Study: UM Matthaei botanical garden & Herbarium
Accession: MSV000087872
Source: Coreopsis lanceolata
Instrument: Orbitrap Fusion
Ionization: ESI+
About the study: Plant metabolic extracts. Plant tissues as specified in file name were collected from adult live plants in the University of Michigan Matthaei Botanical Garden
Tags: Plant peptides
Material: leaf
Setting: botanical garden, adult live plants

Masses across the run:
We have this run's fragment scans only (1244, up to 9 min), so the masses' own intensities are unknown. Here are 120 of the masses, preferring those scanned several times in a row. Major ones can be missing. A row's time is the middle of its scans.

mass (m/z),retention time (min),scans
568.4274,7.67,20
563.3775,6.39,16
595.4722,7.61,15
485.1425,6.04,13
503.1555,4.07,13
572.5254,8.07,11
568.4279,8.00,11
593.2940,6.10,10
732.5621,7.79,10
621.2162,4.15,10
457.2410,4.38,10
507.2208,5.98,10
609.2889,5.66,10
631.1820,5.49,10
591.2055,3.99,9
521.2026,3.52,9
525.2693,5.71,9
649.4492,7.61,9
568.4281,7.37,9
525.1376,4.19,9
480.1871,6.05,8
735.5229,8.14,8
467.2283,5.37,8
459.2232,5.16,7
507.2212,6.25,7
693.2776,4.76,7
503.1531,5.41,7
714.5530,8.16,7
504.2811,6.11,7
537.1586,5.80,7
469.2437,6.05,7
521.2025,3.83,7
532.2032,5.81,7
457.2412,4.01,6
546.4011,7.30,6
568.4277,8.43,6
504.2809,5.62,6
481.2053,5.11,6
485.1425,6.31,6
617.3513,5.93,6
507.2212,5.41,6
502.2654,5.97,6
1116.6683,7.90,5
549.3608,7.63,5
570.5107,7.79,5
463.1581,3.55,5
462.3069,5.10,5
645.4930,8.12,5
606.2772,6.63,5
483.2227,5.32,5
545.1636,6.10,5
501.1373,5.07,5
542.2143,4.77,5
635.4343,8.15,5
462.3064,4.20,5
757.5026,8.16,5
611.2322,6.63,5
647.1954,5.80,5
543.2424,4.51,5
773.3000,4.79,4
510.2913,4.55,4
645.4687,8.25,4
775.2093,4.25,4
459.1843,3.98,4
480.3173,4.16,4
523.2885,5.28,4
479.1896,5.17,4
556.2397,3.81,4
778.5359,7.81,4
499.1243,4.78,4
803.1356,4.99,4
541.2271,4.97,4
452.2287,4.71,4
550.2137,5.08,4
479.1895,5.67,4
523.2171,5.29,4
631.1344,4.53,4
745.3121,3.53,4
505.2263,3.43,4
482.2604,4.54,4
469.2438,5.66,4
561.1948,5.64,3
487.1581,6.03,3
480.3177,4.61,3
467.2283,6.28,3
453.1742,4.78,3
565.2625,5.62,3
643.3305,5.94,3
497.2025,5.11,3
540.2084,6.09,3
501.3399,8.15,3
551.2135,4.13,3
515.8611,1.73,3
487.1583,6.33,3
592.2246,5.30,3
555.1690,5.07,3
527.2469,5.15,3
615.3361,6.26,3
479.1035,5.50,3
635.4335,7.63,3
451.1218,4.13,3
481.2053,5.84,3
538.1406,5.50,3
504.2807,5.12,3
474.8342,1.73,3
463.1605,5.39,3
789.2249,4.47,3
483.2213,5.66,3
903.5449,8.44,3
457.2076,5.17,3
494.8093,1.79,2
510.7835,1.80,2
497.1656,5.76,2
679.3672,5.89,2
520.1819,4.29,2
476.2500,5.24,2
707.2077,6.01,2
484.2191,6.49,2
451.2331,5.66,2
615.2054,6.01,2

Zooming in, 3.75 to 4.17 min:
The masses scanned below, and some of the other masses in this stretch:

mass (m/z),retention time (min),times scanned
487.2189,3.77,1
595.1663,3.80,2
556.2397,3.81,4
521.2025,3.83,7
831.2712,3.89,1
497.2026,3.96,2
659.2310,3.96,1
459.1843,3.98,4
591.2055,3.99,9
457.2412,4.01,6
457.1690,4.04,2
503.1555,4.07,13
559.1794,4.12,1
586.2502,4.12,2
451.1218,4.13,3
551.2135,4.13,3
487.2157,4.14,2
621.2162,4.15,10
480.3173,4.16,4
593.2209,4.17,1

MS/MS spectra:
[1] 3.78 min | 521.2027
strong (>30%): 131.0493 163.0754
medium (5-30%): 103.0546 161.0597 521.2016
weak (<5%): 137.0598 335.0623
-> Composition C26H33O11+; not identified further.
Peak assignments: m/z 103.0546 C8H7+ | m/z 131.0493 C9H7O+ | m/z 137.0598 C8H9O2+ | m/z 161.0597 C10H9O2+ | m/z 163.0754 C10H11O2+ | m/z 521.2016 precursor

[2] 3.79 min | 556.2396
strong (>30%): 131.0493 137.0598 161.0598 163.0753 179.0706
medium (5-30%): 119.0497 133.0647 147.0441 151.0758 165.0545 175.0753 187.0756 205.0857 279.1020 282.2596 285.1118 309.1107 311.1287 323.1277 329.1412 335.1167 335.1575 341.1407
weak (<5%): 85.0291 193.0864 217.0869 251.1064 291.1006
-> [M+NH4]+ of C26H34O12; a weak lead is COc1cc(C(OC2OC(CO)C(O)C(O)C2O)C(CO)Oc2ccc(C=CCO)cc2OC)ccc1O or something close to it.
Peak assignments: m/z 85.0291 C4H5O2+ | m/z 119.0497 C8H7O+ | m/z 131.0493 C9H7O+ | m/z 133.0647 C9H9O+ | m/z 137.0598 C8H9O2+ | m/z 147.0441 C9H7O2+ | m/z 151.0758 C9H11O2+ | m/z 161.0598 C10H9O2+ | m/z 163.0753 C10H11O2+ | m/z 165.0545 C9H9O3+ | m/z 175.0753 C11H11O2+ | m/z 179.0706 C10H11O3+ | m/z 187.0756 C12H11O2+ | m/z 193.0864 C11H13O3+ | m/z 205.0857 C12H13O3+ | m/z 217.0869 C13H13O3+ | m/z 251.1064 C17H15O2+ | m/z 279.1020 C18H15O3+ | m/z 285.1118 C17H17O4+ | m/z 291.1006 C19H15O3+

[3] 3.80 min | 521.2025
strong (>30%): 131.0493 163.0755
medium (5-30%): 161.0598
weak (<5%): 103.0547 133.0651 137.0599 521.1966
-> Appears at about the same time as scan 2, and together they fit one molecule, C26H34O12, as [M+NH4]+ there and [M+H-H2O]+ here. That would make the ion C26H33O11+.
Peak assignments: m/z 103.0547 C8H7+ | m/z 131.0493 C9H7O+ | m/z 161.0598 C10H9O2+ | m/z 163.0755 C10H11O2+ | m/z 521.1966 precursor

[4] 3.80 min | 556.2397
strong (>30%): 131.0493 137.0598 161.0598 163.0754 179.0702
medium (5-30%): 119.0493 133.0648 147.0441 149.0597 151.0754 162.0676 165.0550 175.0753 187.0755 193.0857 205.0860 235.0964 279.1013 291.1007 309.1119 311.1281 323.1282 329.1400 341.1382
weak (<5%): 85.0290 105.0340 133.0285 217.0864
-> [M+NH4]+ of C26H34O12; a weak lead is COc1cc(C(OC2OC(CO)C(O)C(O)C2O)C(CO)Oc2ccc(C=CCO)cc2OC)ccc1O or something close to it.
Peak assignments: m/z 85.0290 C4H5O2+ | m/z 119.0493 C8H7O+ | m/z 131.0493 C9H7O+ | m/z 133.0648 C9H9O+ | m/z 137.0598 C8H9O2+ | m/z 147.0441 C9H7O2+ | m/z 149.0597 C9H9O2+ | m/z 151.0754 C9H11O2+ | m/z 161.0598 C10H9O2+ | m/z 163.0754 C10H11O2+ | m/z 165.0550 C9H9O3+ | m/z 175.0753 C11H11O2+ | m/z 179.0702 C10H11O3+ | m/z 187.0755 C12H11O2+ | m/z 193.0857 C11H13O3+ | m/z 205.0860 C12H13O3+ | m/z 217.0864 C13H13O3+ | m/z 235.0964 C13H15O4+ | m/z 279.1013 C18H15O3+ | m/z 291.1007 C19H15O3+ | m/z 329.1400 C19H21O5+

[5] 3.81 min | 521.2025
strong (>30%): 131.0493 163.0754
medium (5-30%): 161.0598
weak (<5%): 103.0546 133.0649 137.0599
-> Elutes with scan 2, and the two masses fit one molecule, C26H34O12, as [M+NH4]+ there and [M+H-H2O]+ here. So this ion is probably C26H33O11+.
Peak assignments: m/z 103.0546 C8H7+ | m/z 131.0493 C9H7O+ | m/z 161.0598 C10H9O2+ | m/z 163.0754 C10H11O2+

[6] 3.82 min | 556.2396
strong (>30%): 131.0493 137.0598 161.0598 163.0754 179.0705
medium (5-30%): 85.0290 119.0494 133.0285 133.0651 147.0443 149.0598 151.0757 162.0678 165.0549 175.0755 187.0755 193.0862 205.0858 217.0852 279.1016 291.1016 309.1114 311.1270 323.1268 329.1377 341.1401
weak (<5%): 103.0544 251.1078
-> [M+NH4]+ of C26H34O12; a weak lead is COc1cc(C(OC2OC(CO)C(O)C(O)C2O)C(CO)Oc2ccc(C=CCO)cc2OC)ccc1O or something close to it.
Peak assignments: m/z 85.0290 C4H5O2+ | m/z 119.0494 C8H7O+ | m/z 131.0493 C9H7O+ | m/z 133.0285 C8H5O2+ | m/z 133.0651 C9H9O+ | m/z 137.0598 C8H9O2+ | m/z 147.0443 C9H7O2+ | m/z 149.0598 C9H9O2+ | m/z 151.0757 C9H11O2+ | m/z 161.0598 C10H9O2+ | m/z 163.0754 C10H11O2+ | m/z 165.0549 C9H9O3+ | m/z 175.0755 C11H11O2+ | m/z 179.0705 C10H11O3+ | m/z 187.0755 C12H11O2+ | m/z 193.0862 C11H13O3+ | m/z 205.0858 C12H13O3+ | m/z 217.0852 C13H13O3+ | m/z 279.1016 C18H15O3+ | m/z 291.1016 C19H15O3+ | m/z 329.1377 C19H21O5+

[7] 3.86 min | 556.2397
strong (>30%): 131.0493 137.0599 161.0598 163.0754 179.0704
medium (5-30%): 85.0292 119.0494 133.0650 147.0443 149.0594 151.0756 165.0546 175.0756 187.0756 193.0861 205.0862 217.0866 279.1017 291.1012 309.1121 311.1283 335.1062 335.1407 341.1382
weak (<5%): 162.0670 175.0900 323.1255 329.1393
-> [M+NH4]+ of C26H34O12; a weak lead is COc1cc(C(OC2OC(CO)C(O)C(O)C2O)C(CO)Oc2ccc(C=CCO)cc2OC)ccc1O or something close to it.
Peak assignments: m/z 85.0292 C4H5O2+ | m/z 119.0494 C8H7O+ | m/z 131.0493 C9H7O+ | m/z 133.0650 C9H9O+ | m/z 137.0599 C8H9O2+ | m/z 147.0443 C9H7O2+ | m/z 149.0594 C9H9O2+ | m/z 151.0756 C9H11O2+ | m/z 161.0598 C10H9O2+ | m/z 163.0754 C10H11O2+ | m/z 165.0546 C9H9O3+ | m/z 175.0756 C11H11O2+ | m/z 179.0704 C10H11O3+ | m/z 187.0756 C12H11O2+ | m/z 193.0861 C11H13O3+ | m/z 205.0862 C12H13O3+ | m/z 217.0866 C13H13O3+ | m/z 279.1017 C18H15O3+ | m/z 291.1012 C19H15O3+ | m/z 329.1393 C19H21O5+

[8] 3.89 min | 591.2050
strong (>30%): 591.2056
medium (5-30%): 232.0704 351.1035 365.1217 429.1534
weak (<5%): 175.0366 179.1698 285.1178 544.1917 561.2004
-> [M+Na]+ of C27H36O13; a weak lead is Citrusin B, COc1cc(C(O)C(CO)Oc2c(OC)cc(C=CCO)cc2OC)ccc1OC1OC(CO)C(O)C(O)C1O or something close to it.
Peak assignments: m/z 175.0366 C8H8NaO3+ | m/z 232.0704 C11H13NaO4+• | m/z 285.1178 C10H21O9+ | m/z 365.1217 C16H22NaO8+ | m/z 429.1534 C21H26NaO8+ | m/z 544.1917 C26H33NaO11+• | m/z 591.2056 precursor

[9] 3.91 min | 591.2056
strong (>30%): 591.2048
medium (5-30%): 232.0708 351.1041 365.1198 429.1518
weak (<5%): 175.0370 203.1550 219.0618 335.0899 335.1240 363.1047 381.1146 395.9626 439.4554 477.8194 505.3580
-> [M+Na]+ of C27H36O13; a weak lead is Citrusin B, COc1cc(C(O)C(CO)Oc2c(OC)cc(C=CCO)cc2OC)ccc1OC1OC(CO)C(O)C(O)C1O or something close to it.
Peak assignments: m/z 175.0370 C8H8NaO3+ | m/z 232.0708 C11H13NaO4+• | m/z 335.0899 C18H16NaO5+ | m/z 351.1041 C15H20NaO8+ | m/z 363.1047 C16H20NaO8+ | m/z 365.1198 C16H22NaO8+ | m/z 381.1146 C16H22NaO9+ | m/z 429.1518 C21H26NaO8+ | m/z 591.2048 precursor

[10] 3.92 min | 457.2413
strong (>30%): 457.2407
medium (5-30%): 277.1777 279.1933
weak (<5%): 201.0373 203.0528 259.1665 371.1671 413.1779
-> C21H38NaO9+; most likely C21H38O9 as [M+Na]+. No structure assigned.
Peak assignments: m/z 201.0373 C6H10NaO6+ | m/z 203.0528 C6H12NaO6+ | m/z 259.1665 C15H24NaO2+ | m/z 277.1777 C15H26NaO3+ | m/z 279.1933 C15H28NaO3+ | m/z 371.1671 C16H28NaO8+ (loss of C5H10O) | m/z 413.1779 C18H30NaO9+ (loss of C3H8) | m/z 457.2407 precursor

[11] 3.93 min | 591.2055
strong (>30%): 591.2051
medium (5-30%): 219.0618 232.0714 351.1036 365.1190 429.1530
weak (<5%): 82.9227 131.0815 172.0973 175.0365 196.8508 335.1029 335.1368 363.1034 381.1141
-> Composition C27H36NaO13+; not identified further. This scan alone may not settle the call.

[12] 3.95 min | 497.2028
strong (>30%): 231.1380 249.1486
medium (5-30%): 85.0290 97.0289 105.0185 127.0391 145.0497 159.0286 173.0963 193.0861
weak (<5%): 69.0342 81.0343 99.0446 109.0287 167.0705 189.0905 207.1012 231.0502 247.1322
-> Composition C24H33O11+; not identified further.
Peak assignments: m/z 85.0290 C4H5O2+ | m/z 97.0289 C5H5O2+ | m/z 105.0185 C3H5O4+ | m/z 127.0391 C6H7O3+ | m/z 145.0497 C6H9O4+ | m/z 159.0286 C6H7O5+ | m/z 173.0963 C12H13O+ | m/z 193.0861 C11H13O3+ | m/z 231.1380 C15H19O2+ | m/z 249.1486 C15H21O3+

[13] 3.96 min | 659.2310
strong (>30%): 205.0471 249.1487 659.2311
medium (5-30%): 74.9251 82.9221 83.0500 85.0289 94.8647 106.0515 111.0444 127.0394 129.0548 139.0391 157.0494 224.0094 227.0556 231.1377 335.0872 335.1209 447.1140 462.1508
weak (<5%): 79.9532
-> Ion formula probably C31H40NaO14+. This scan alone may not settle the call.
Peak assignments: m/z 83.0500 C5H7O+ | m/z 85.0289 C4H5O2+ | m/z 111.0444 C6H7O2+ | m/z 127.0394 C6H7O3+ | m/z 129.0548 C6H9O3+ | m/z 139.0391 C7H7O3+ | m/z 157.0494 C7H9O4+ | m/z 205.0471 C9H10NaO4+ | m/z 227.0556 C10H11O6+ | m/z 231.1377 C15H19O2+ | m/z 249.1487 C15H21O3+ | m/z 659.2311 precursor

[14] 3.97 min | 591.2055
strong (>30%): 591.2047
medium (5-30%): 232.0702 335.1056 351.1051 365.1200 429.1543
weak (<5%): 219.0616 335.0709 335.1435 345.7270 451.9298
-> [M+Na]+ of C27H36O13; a weak lead is Citrusin B, COc1cc(C(O)C(CO)Oc2c(OC)cc(C=CCO)cc2OC)ccc1OC1OC(CO)C(O)C(O)C1O or something close to it.
Peak assignments: m/z 232.0702 C11H13NaO4+• | m/z 351.1051 C15H20NaO8+ | m/z 365.1200 C16H22NaO8+ | m/z 591.2047 precursor

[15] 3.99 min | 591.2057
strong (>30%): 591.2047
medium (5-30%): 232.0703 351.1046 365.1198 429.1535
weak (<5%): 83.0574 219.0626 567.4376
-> [M+Na]+ of C27H36O13; a weak lead is Citrusin B, COc1cc(C(O)C(CO)Oc2c(OC)cc(C=CCO)cc2OC)ccc1OC1OC(CO)C(O)C(O)C1O or something close to it.
Peak assignments: m/z 219.0626 C10H12NaO4+ | m/z 232.0703 C11H13NaO4+• | m/z 351.1046 C15H20NaO8+ | m/z 365.1198 C16H22NaO8+ | m/z 429.1535 C21H26NaO8+ | m/z 591.2047 precursor

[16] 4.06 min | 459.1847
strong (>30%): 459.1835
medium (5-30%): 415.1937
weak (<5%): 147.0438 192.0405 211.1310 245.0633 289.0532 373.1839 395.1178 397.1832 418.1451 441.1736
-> C19H32NaO11+; most likely C19H32O11 as [M+Na]+. No structure assigned.
Peak assignments: m/z 211.1310 C10H20NaO3+ | m/z 245.0633 C8H14NaO7+ | m/z 289.0532 C9H14NaO9+ | m/z 373.1839 C16H30NaO8+ (loss of C3H2O3) | m/z 397.1832 C18H30NaO8+ (loss of CH2O3) | m/z 415.1937 C18H32NaO9+ (loss of CO2) | m/z 441.1736 C19H30NaO10+ (loss of H2O) | m/z 459.1835 precursor

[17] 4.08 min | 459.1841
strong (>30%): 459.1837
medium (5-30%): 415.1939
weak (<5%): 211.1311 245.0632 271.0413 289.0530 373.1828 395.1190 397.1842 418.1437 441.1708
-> C19H32NaO11+; most likely C19H32O11 as [M+Na]+. No structure assigned.
Peak assignments: m/z 211.1311 C10H20NaO3+ | m/z 245.0632 C8H14NaO7+ | m/z 289.0530 C9H14NaO9+ | m/z 373.1828 C16H30NaO8+ (loss of C3H2O3) | m/z 415.1939 C18H32NaO9+ (loss of CO2) | m/z 459.1837 precursor

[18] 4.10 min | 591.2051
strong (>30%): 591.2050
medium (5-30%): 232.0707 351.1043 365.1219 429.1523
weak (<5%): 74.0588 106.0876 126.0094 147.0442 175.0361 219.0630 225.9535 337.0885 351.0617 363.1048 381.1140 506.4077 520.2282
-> [M+Na]+ of C27H36O13; a weak lead is Citrusin B, COc1cc(C(O)C(CO)Oc2c(OC)cc(C=CCO)cc2OC)ccc1OC1OC(CO)C(O)C(O)C1O or something close to it.
Peak assignments: m/z 147.0442 C9H7O2+ | m/z 175.0361 C8H8NaO3+ | m/z 219.0630 C10H12NaO4+ | m/z 232.0707 C11H13NaO4+• | m/z 337.0885 C14H18NaO8+ | m/z 351.1043 C15H20NaO8+ | m/z 363.1048 C16H20NaO8+ | m/z 429.1523 C21H26NaO8+ | m/z 591.2050 precursor

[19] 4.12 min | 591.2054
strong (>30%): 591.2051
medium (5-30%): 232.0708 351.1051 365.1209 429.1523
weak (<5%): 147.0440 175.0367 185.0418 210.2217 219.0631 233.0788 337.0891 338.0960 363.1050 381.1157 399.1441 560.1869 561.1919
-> [M+Na]+ of C27H36O13; a weak lead is Citrusin B, COc1cc(C(O)C(CO)Oc2c(OC)cc(C=CCO)cc2OC)ccc1OC1OC(CO)C(O)C(O)C1O or something close to it.
Peak assignments: m/z 147.0440 C9H7O2+ | m/z 175.0367 C8H8NaO3+ | m/z 185.0418 C6H10NaO5+ | m/z 219.0631 C10H12NaO4+ | m/z 232.0708 C11H13NaO4+• | m/z 233.0788 C11H14NaO4+ | m/z 337.0891 C14H18NaO8+ | m/z 351.1051 C15H20NaO8+ | m/z 363.1050 C16H20NaO8+ | m/z 365.1209 C16H22NaO8+ | m/z 381.1157 C16H22NaO9+ | m/z 429.1523 C21H26NaO8+ | m/z 591.2051 precursor

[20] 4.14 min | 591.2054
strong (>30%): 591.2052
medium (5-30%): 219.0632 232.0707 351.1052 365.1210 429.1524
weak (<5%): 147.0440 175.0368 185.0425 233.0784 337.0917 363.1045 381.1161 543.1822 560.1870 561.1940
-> [M+Na]+ of C27H36O13; a weak lead is Citrusin B, COc1cc(C(O)C(CO)Oc2c(OC)cc(C=CCO)cc2OC)ccc1OC1OC(CO)C(O)C(O)C1O or something close to it.
Peak assignments: m/z 175.0368 C8H8NaO3+ | m/z 219.0632 C10H12NaO4+ | m/z 232.0707 C11H13NaO4+• | m/z 233.0784 C11H14NaO4+ | m/z 351.1052 C15H20NaO8+ | m/z 363.1045 C16H20NaO8+ | m/z 365.1210 C16H22NaO8+ | m/z 381.1161 C16H22NaO9+ | m/z 429.1524 C21H26NaO8+ | m/z 561.1940 C26H34NaO12+ (loss of CH2O) | m/z 591.2052 precursor

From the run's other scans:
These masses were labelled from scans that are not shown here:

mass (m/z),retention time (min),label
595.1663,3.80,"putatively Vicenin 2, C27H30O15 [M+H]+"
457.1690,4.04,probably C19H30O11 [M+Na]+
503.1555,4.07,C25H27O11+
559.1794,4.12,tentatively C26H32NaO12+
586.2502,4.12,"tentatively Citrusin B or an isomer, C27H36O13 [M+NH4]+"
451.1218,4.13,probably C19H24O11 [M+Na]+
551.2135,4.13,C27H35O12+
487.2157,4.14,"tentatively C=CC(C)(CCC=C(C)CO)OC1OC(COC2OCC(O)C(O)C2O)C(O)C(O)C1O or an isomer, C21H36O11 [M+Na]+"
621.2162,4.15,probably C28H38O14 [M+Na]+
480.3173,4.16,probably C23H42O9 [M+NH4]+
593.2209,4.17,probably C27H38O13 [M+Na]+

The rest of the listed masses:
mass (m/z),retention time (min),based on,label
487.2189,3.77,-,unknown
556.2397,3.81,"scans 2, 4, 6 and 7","tentatively COc1cc(C(OC2OC(CO)C(O)C(O)C2O)C(CO)Oc2ccc(C=CCO)cc2OC)ccc1O or an isomer, C26H34O12 [M+NH4]+"
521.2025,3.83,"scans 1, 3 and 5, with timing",probably [M+H-H2O]+ of the molecule that gives 556.2397 (C26H34O12)
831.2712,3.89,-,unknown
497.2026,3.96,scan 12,C24H33O11+
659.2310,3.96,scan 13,tentatively C31H40NaO14+
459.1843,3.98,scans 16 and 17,probably C19H32O11 [M+Na]+
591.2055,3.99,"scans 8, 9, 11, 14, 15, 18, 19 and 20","tentatively Citrusin B or an isomer, C27H36O13 [M+Na]+"
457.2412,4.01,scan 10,probably C21H38O9 [M+Na]+

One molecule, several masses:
- At 3.81 min, 2 masses probably come from one molecule, tentatively COc1cc(C(OC2OC(CO)C(O)C(O)C2O)C(CO)Oc2ccc(C=CCO)cc2OC)ccc1O or an isomer (C26H34O12): 556.2397 [M+NH4]+ and 521.2025 [M+H-H2O]+.